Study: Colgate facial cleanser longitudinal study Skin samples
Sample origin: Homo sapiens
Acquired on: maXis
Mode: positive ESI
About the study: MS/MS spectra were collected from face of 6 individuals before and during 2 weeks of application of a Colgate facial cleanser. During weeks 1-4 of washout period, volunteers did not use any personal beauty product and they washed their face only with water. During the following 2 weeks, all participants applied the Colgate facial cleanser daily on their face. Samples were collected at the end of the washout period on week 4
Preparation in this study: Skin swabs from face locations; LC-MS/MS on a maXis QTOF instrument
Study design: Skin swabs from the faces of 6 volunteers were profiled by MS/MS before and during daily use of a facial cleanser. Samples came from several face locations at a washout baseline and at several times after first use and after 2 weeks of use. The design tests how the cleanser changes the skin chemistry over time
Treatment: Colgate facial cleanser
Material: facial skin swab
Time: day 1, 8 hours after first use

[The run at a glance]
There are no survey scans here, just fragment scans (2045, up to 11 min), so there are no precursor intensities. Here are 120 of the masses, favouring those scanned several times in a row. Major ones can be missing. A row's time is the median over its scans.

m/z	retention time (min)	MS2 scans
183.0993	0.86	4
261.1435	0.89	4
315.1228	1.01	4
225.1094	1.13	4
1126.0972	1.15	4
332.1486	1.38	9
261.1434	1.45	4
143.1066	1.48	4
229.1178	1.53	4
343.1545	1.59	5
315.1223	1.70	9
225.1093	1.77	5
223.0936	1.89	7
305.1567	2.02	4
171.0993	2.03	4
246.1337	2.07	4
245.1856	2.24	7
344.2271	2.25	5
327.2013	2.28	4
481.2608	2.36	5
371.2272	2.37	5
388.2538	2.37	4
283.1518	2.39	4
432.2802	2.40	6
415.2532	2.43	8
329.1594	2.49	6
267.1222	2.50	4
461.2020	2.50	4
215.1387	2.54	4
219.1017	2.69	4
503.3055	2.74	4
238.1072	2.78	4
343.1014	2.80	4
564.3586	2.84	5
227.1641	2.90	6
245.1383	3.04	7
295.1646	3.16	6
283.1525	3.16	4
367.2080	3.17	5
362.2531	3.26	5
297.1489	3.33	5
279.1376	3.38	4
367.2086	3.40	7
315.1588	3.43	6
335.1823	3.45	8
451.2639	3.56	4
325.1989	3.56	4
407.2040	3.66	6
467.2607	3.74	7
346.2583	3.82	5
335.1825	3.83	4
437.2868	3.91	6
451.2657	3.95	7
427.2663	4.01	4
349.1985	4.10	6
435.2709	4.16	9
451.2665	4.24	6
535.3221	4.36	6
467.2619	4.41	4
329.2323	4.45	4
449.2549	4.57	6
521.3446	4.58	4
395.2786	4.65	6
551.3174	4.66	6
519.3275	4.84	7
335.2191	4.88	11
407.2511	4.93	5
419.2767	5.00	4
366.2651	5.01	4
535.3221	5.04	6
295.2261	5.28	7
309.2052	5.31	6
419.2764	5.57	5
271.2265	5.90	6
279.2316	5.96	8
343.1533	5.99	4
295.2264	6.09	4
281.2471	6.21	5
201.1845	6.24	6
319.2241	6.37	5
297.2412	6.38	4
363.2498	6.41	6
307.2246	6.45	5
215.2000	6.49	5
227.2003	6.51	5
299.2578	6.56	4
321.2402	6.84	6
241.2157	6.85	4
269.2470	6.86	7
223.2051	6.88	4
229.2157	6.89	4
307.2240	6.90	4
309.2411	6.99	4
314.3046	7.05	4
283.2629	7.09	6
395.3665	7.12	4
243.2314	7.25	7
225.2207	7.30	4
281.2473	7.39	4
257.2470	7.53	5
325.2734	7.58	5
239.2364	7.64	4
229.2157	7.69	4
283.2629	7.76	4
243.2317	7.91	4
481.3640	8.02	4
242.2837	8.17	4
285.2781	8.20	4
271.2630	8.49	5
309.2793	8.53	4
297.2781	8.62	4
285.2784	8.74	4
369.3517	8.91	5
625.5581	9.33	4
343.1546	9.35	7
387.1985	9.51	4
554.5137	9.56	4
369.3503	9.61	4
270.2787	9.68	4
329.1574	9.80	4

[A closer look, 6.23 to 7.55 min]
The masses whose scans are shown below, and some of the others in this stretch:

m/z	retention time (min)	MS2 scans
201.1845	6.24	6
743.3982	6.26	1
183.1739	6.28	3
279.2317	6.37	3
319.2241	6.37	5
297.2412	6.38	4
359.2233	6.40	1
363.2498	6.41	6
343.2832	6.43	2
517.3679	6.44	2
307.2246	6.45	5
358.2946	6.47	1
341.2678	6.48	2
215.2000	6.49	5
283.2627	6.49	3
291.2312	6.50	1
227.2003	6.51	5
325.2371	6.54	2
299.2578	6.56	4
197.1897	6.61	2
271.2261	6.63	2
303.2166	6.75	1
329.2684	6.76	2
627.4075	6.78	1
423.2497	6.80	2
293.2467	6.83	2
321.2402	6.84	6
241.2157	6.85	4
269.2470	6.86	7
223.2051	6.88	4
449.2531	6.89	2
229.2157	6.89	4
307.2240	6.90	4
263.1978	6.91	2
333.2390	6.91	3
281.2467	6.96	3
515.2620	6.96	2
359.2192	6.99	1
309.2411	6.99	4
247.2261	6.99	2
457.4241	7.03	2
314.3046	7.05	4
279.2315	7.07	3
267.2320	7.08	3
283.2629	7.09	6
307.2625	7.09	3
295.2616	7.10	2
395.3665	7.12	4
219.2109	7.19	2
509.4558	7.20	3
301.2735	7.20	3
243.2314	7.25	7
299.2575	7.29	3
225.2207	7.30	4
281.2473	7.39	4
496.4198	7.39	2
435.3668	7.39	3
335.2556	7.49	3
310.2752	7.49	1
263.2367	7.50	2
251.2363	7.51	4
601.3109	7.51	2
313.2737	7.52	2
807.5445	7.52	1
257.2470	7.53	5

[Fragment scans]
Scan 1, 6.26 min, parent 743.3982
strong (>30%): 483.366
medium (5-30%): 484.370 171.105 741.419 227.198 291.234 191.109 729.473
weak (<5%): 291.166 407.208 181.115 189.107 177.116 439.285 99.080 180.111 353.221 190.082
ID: Likely the lipid PI 25:1;O2 (C34H63O15P, [M+H]+). (p = 0.83).
Fragment ions: 99.080 C6H11O+ | 291.234 C19H31O2+ | 407.208 C22H31O7+ | 439.285 C21H44O7P+ | 483.366 C28H51O6+

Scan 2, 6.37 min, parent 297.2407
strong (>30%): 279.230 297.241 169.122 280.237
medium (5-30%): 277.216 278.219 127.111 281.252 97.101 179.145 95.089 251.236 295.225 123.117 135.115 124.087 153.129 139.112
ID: Tentative composition C18H33O3+. (p = 0.56).
Fragment ions: 97.101 C7H13+ | 123.117 C9H15+ | 127.111 C8H15O+ | 139.112 C9H15O+ | 169.122 C10H17O2+ | 251.236 C17H31O+ (CH2O2 lost) | 279.230 C18H31O2+ (H2O lost) | 297.241 precursor

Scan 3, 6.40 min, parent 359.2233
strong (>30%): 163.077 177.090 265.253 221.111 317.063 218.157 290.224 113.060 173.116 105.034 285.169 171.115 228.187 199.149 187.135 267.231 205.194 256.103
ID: By mass alone: 113.060 C6H9O2+.

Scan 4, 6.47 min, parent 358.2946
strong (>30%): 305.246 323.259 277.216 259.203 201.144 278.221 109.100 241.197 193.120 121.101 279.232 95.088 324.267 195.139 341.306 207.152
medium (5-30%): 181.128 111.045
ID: Tentative composition C20H40NO4+. Much of the strong signal is not assigned to this ion.

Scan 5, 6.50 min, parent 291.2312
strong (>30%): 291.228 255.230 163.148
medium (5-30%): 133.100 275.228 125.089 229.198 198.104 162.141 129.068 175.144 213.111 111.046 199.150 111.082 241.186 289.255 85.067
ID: Ranked ion formulas (unconfirmed): C19H31O2+, score 0.49.

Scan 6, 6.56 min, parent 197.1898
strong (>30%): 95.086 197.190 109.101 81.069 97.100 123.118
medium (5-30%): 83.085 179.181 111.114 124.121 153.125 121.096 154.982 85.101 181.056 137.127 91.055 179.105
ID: Composition C13H25O+; not identified further. (p = 1.00).
Fragment ions: 81.069 C6H9+ | 83.085 C6H11+ | 85.101 C6H13+ | 95.086 C7H11+ | 109.101 C8H13+ (C5H12O lost) | 179.181 C13H23+ (H2O lost) | 197.190 precursor

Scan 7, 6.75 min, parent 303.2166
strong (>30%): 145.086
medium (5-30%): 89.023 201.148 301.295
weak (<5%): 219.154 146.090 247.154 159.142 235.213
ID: Likely formula C16H30O5 ([M+H]+, ion C16H31O5+). (p = 0.96). Likely class: Fatty Acyls.
Ranked candidates for C16H30O5 [M+H]+: 50% dibutyl 2-butoxybutanedioate, CCCCOC(=O)CC(OCCCC)C(=O)OCCCC | 15% bis(2-methylpropyl) 2-(2-methylpropoxy)butanedioate, CC(C)COC(=O)CC(OCC(C)C)C(=O)OCC(C)C | 35% not listed
Fragment ions: 89.023 C3H5O3+ | 145.086 C7H13O3+ | 201.148 C11H21O3+

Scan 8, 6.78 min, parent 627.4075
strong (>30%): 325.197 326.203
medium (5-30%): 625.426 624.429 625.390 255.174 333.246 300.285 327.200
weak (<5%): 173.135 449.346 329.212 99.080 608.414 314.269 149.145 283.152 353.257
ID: Elutes with scan 7, and the two masses fit one molecule, C16H30O5, as [M+H]+ there and [2M+Na]+ here. So this ion is probably C32H60NaO10+.
Fragment ions: 329.212 C21H29O3+ | 449.346 C24H49O7+

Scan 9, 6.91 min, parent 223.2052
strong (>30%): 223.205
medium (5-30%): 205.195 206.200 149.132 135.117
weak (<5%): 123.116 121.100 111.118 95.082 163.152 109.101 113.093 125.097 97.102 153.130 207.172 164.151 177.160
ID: Composition C15H27O+; not identified further. May be an in-source fragment. (p = 1.00).
Fragment ions: 97.102 C7H13+ | 109.101 C8H13+ | 121.100 C9H13+ | 123.116 C9H15+ | 125.097 C8H13O+ (C7H14 lost) | 135.117 C10H15+ (C5H12O lost) | 149.132 C11H17+ (C4H10O lost) | 205.195 C15H25+ (H2O lost) | 223.205 precursor

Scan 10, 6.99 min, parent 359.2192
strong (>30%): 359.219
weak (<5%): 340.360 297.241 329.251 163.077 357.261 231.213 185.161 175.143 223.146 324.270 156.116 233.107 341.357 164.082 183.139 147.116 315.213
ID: Tentative composition C20H32NaO4+. A better scan would help confirm this.

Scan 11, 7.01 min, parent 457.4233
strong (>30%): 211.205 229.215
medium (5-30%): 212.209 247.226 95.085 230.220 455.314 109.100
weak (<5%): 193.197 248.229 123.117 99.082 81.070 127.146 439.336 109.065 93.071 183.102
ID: Composition C28H57O4+; not identified further. (p = 0.99).
Fragment ions: 95.085 C7H11+ | 109.100 C8H13+ | 211.205 C14H27O+ | 229.215 C14H29O2+ | 247.226 C14H31O3+

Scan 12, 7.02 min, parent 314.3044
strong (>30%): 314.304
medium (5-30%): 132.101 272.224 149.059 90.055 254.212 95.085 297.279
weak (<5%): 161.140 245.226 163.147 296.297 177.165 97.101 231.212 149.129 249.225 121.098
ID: Composition C19H40NO2+; not identified further. (p = 0.98).
Fragment ions: 90.055 C3H8NO2+ | 95.085 C7H11+ | 97.101 C7H13+ | 132.101 C6H14NO2+ | 163.147 C12H19+ | 297.279 C19H37O2+ (NH3 lost) | 314.304 precursor

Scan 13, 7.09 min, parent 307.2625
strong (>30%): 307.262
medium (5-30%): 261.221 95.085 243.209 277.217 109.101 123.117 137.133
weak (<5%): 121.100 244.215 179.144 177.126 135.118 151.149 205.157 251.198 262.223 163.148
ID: Tentative: FA 18:3 ethyl ester (C20H34O2, [M+H]+). Class: fatty acid ester.
Fragment ions: 95.085 C7H11+ | 109.101 C8H13+ | 121.100 C9H13+ | 123.117 C9H15+ | 137.133 C10H17+ | 151.149 C11H19+ | 163.148 C12H19+ | 177.126 C12H17O+ | 179.144 C12H19O+ | 205.157 C14H21O+ | 243.209 C18H27+ | 251.198 C16H27O2+ (C4H8 lost) | 261.221 C18H29O+ (C2H6O lost) | 307.262 precursor

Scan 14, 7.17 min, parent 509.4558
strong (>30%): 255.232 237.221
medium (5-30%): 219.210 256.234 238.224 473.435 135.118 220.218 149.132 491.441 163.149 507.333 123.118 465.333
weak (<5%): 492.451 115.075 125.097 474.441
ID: Composition C32H61O4+; not identified further. (p = 1.00).
Fragment ions: 115.075 C6H11O2+ | 135.118 C10H15+ | 149.132 C11H17+ | 163.149 C12H19+ | 219.210 C16H27+ | 237.221 C16H29O+ | 255.232 C16H31O2+ | 473.435 C32H57O2+ (2 H2O lost)

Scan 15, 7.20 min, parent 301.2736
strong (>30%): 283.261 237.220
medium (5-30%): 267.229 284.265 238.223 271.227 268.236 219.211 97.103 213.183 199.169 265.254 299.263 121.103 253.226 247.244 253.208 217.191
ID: Composition C18H37O3+; not identified further. (p = 0.99).
Ranked candidates for C18H36O3 [M+H]+: 5% 10(S)-Hydroxyoctadecanoic acid, CCCCCCCCC(O)CCCCCCCCC(=O)O | 5% 16-hydroxy stearic acid, CCC(O)CCCCCCCCCCCCCCC(=O)O | 3% 8-hydroxyoctadecanoic acid, CCCCCCCCCCC(O)CCCCCCC(=O)O | 87% not listed
Fragment ions: 199.169 C12H23O2+ | 219.211 C16H27+ | 237.220 C16H29O+ | 265.254 C18H33O+ (2 H2O lost) | 271.227 C16H31O3+ (C2H6 lost) | 283.261 C18H35O2+ (H2O lost)

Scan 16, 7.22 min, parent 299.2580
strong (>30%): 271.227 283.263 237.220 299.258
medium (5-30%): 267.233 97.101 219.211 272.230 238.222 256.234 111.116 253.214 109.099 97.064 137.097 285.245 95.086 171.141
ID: Composition C18H35O3+; not identified further. (p = 0.98).
Fragment ions: 95.086 C7H11+ | 97.064 C6H9O+ | 97.101 C7H13+ | 111.116 C8H15+ | 137.097 C9H13O+ | 219.211 C16H27+ | 237.220 C16H29O+ (C2H6O2 lost) | 253.214 C16H29O2+ (C2H6O lost) | 267.233 C17H31O2+ (CH4O lost) | 271.227 C16H31O3+ (C2H4 lost) | 285.245 C17H33O3+ (CH2 lost) | 299.258 precursor

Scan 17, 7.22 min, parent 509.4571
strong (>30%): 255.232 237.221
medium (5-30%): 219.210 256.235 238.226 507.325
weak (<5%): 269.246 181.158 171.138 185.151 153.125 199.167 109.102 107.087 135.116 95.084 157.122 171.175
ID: Composition C32H61O4+; not identified further. (p = 1.00).
Fragment ions: 171.138 C10H19O2+ | 181.158 C12H21O+ | 219.210 C16H27+ | 237.221 C16H29O+ | 255.232 C16H31O2+ | 269.246 C17H33O2+

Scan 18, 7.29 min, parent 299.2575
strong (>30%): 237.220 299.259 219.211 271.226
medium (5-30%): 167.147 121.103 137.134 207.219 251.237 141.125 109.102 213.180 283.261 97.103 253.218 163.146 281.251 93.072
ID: Composition C18H35O3+; not identified further. (p = 0.99).
Fragment ions: 109.102 C8H13+ | 219.211 C16H27+ | 237.220 C16H29O+ (C2H6O2 lost) | 251.237 C17H31O+ (CH4O2 lost) | 253.218 C16H29O2+ (C2H6O lost) | 271.226 C16H31O3+ (C2H4 lost) | 299.259 precursor

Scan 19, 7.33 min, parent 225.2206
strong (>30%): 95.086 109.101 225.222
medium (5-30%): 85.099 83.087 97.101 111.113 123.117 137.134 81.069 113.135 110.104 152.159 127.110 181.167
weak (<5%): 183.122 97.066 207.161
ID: Composition C15H29O+; not identified further. (p = 1.00).
Fragment ions: 81.069 C6H9+ | 83.087 C6H11+ | 95.086 C7H11+ | 97.066 C6H9O+ | 97.101 C7H13+ | 109.101 C8H13+ | 123.117 C9H15+ | 127.110 C8H15O+ (C7H14 lost) | 225.222 precursor

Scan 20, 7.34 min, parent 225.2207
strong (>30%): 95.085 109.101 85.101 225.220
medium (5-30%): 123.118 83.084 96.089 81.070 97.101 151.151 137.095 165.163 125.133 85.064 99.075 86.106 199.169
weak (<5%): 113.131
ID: Composition C15H29O+; not identified further. (p = 1.00).
Fragment ions: 81.070 C6H9+ | 85.064 C5H9O+ | 85.101 C6H13+ | 95.085 C7H11+ | 97.101 C7H13+ | 109.101 C8H13+ | 123.118 C9H15+ | 125.133 C9H17+ | 165.163 C12H21+ (C3H8O lost) | 225.220 precursor

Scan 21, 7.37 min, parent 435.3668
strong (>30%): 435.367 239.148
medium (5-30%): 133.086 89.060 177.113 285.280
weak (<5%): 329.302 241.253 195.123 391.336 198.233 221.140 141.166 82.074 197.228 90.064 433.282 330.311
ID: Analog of Laureth-5 (CCCCCCCCCCCCOCCOCCOCCOCCOCCO); mass difference +28.0313, +C2H4. Likely C24H50O6, observed as [M+H]+. The formula is firmer than the structure.
Fragment ions: 195.123 C8H19O5+ | 197.228 C14H29+ | 239.148 C10H23O6+ | 435.367 precursor

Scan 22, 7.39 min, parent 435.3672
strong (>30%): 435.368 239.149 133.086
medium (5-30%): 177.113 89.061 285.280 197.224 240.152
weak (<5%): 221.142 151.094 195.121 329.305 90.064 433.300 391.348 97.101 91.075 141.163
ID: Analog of Laureth-5 (CCCCCCCCCCCCOCCOCCOCCOCCOCCO); mass difference +28.0313, +C2H4. Formula C24H50O6, [M+H]+. Reads as C2H4 more (chain two carbons longer, or two methyls). The scaffold is a hypothesis.
Fragment ions: 97.101 C7H13+ | 141.163 C10H21+ | 239.149 C10H23O6+ | 435.368 precursor

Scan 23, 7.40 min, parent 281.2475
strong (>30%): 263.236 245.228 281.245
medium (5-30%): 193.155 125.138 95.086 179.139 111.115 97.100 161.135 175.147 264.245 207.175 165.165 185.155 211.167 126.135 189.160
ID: Composition C18H33O2+; not identified further. (p = 1.00).
Fragment ions: 95.086 C7H11+ | 207.175 C14H23O+ (C4H10O lost) | 245.228 C18H29+ (2 H2O lost) | 263.236 C18H31O+ (H2O lost) | 281.245 precursor

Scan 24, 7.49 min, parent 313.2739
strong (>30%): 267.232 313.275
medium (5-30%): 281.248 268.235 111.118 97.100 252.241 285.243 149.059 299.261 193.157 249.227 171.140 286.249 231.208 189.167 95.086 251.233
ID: Composition C19H37O3+; not identified further. (p = 0.96).
Fragment ions: 95.086 C7H11+ | 97.100 C7H13+ | 111.118 C8H15+ | 267.232 C17H31O2+ (C2H6O lost) | 281.248 C18H33O2+ (CH4O lost) | 285.243 C17H33O3+ (C2H4 lost) | 313.275 precursor

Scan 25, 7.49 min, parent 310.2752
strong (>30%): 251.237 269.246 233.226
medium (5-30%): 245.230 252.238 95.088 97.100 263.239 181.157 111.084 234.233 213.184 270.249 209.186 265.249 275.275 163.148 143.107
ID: Tentative composition C19H36NO2+. (p = 0.54).
Fragment ions: 97.100 C7H13+ | 143.107 C8H15O2+ | 163.148 C12H19+ | 181.157 C12H21O+ | 213.184 C13H25O2+ (C6H11N lost) | 233.226 C17H29+ (C2H7NO2 lost) | 251.237 C17H31O+ (C2H5NO lost) | 263.239 C18H31O+ (CH5NO lost) | 269.246 C17H33O2+ (C2H3N lost)

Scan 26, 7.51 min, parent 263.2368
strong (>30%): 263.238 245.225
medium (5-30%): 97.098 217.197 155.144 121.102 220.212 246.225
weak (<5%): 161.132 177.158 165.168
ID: Composition C18H31O+; not identified further. (p = 0.92).
Ranked candidates for C18H30O [M+H]+: 8% C=CCC(O)C1C2CCC3C2C(C)(C)CCCC31C | 5% CCCCC1=CCCC2(C)CCC3CC12OC3(C)C | 87% not listed
Fragment ions: 121.102 C9H13+ | 155.144 C10H19O+ | 161.132 C12H17+ | 245.225 C18H29+ (H2O lost) | 263.238 precursor

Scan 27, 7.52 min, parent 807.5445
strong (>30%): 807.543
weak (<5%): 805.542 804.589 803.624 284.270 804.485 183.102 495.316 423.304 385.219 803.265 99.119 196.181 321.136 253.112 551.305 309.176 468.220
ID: Composition C40H80NaO14+; not identified further. This ion alone may not settle the call.

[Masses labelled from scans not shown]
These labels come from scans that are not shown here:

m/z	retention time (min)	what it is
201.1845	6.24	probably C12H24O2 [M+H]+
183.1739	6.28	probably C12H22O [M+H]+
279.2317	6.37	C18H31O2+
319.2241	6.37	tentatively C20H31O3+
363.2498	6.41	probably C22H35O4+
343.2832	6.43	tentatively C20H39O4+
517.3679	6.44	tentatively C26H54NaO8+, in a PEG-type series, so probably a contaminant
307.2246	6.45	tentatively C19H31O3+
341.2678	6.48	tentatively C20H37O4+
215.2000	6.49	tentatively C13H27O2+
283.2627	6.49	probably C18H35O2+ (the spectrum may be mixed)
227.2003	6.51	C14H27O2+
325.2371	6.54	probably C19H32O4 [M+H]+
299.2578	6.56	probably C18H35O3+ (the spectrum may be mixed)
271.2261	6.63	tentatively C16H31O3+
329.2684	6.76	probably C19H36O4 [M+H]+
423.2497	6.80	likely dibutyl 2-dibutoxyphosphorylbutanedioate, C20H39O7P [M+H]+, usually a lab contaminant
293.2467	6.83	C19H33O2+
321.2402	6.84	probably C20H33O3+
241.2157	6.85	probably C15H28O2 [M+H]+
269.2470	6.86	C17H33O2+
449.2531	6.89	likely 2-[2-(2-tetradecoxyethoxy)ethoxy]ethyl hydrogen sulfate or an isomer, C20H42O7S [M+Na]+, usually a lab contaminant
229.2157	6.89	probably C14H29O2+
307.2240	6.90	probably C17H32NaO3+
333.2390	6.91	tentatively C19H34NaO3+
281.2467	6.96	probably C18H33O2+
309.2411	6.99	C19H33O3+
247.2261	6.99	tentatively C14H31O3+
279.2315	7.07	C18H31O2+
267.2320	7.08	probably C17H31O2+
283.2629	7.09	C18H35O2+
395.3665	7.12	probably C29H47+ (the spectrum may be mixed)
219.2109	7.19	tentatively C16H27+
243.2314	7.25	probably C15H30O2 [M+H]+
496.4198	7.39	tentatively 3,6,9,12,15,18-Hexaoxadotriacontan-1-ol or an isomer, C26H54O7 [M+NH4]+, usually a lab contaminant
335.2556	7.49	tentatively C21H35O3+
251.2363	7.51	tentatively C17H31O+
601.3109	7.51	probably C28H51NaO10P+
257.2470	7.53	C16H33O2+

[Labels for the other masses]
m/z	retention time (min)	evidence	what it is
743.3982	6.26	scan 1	likely PI 25:1;O2, C34H63O15P [M+H]+
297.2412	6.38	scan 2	tentatively C18H33O3+
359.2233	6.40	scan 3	unlabelled
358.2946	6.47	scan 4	tentatively C20H40NO4+ (the spectrum may be mixed)
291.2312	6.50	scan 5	unlabelled
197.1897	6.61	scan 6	C13H25O+
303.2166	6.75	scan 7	probably C16H30O5 [M+H]+
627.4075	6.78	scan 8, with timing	probably [2M+Na]+ of the molecule that gives 303.2166 (C16H30O5)
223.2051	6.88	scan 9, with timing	probably [M+H-H2O]+ of the molecule that gives 241.2157 (C15H28O2)
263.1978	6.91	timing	probably [M+Na]+ of the molecule that gives 241.2157 (C15H28O2)
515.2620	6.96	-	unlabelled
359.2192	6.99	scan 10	tentatively C20H32NaO4+
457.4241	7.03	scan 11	C28H57O4+
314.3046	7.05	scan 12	C19H40NO2+
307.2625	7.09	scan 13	tentatively FA 18:3 ethyl ester or an isomer, C20H34O2 [M+H]+
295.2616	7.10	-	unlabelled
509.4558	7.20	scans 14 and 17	C32H61O4+
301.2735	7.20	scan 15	C18H37O3+
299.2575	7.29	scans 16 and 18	C18H35O3+
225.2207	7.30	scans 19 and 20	C15H29O+
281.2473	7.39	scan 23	C18H33O2+
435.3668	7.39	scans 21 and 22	probably C24H50O6 [M+H]+, in a PEG-type series, so probably a contaminant
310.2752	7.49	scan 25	tentatively C19H36NO2+
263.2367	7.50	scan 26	C18H31O+
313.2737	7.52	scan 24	C19H37O3+
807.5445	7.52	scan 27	probably C40H80NaO14+

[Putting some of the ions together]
- At 6.75 min, 2 masses probably come from one molecule, C16H30O5: 303.2166 [M+H]+ and 627.4075 [2M+Na]+.
- At 6.85 min, 3 masses probably come from one molecule, C15H28O2: 241.2157 [M+H]+, 263.1978 [M+Na]+ and 223.2051 [M+H-H2O]+.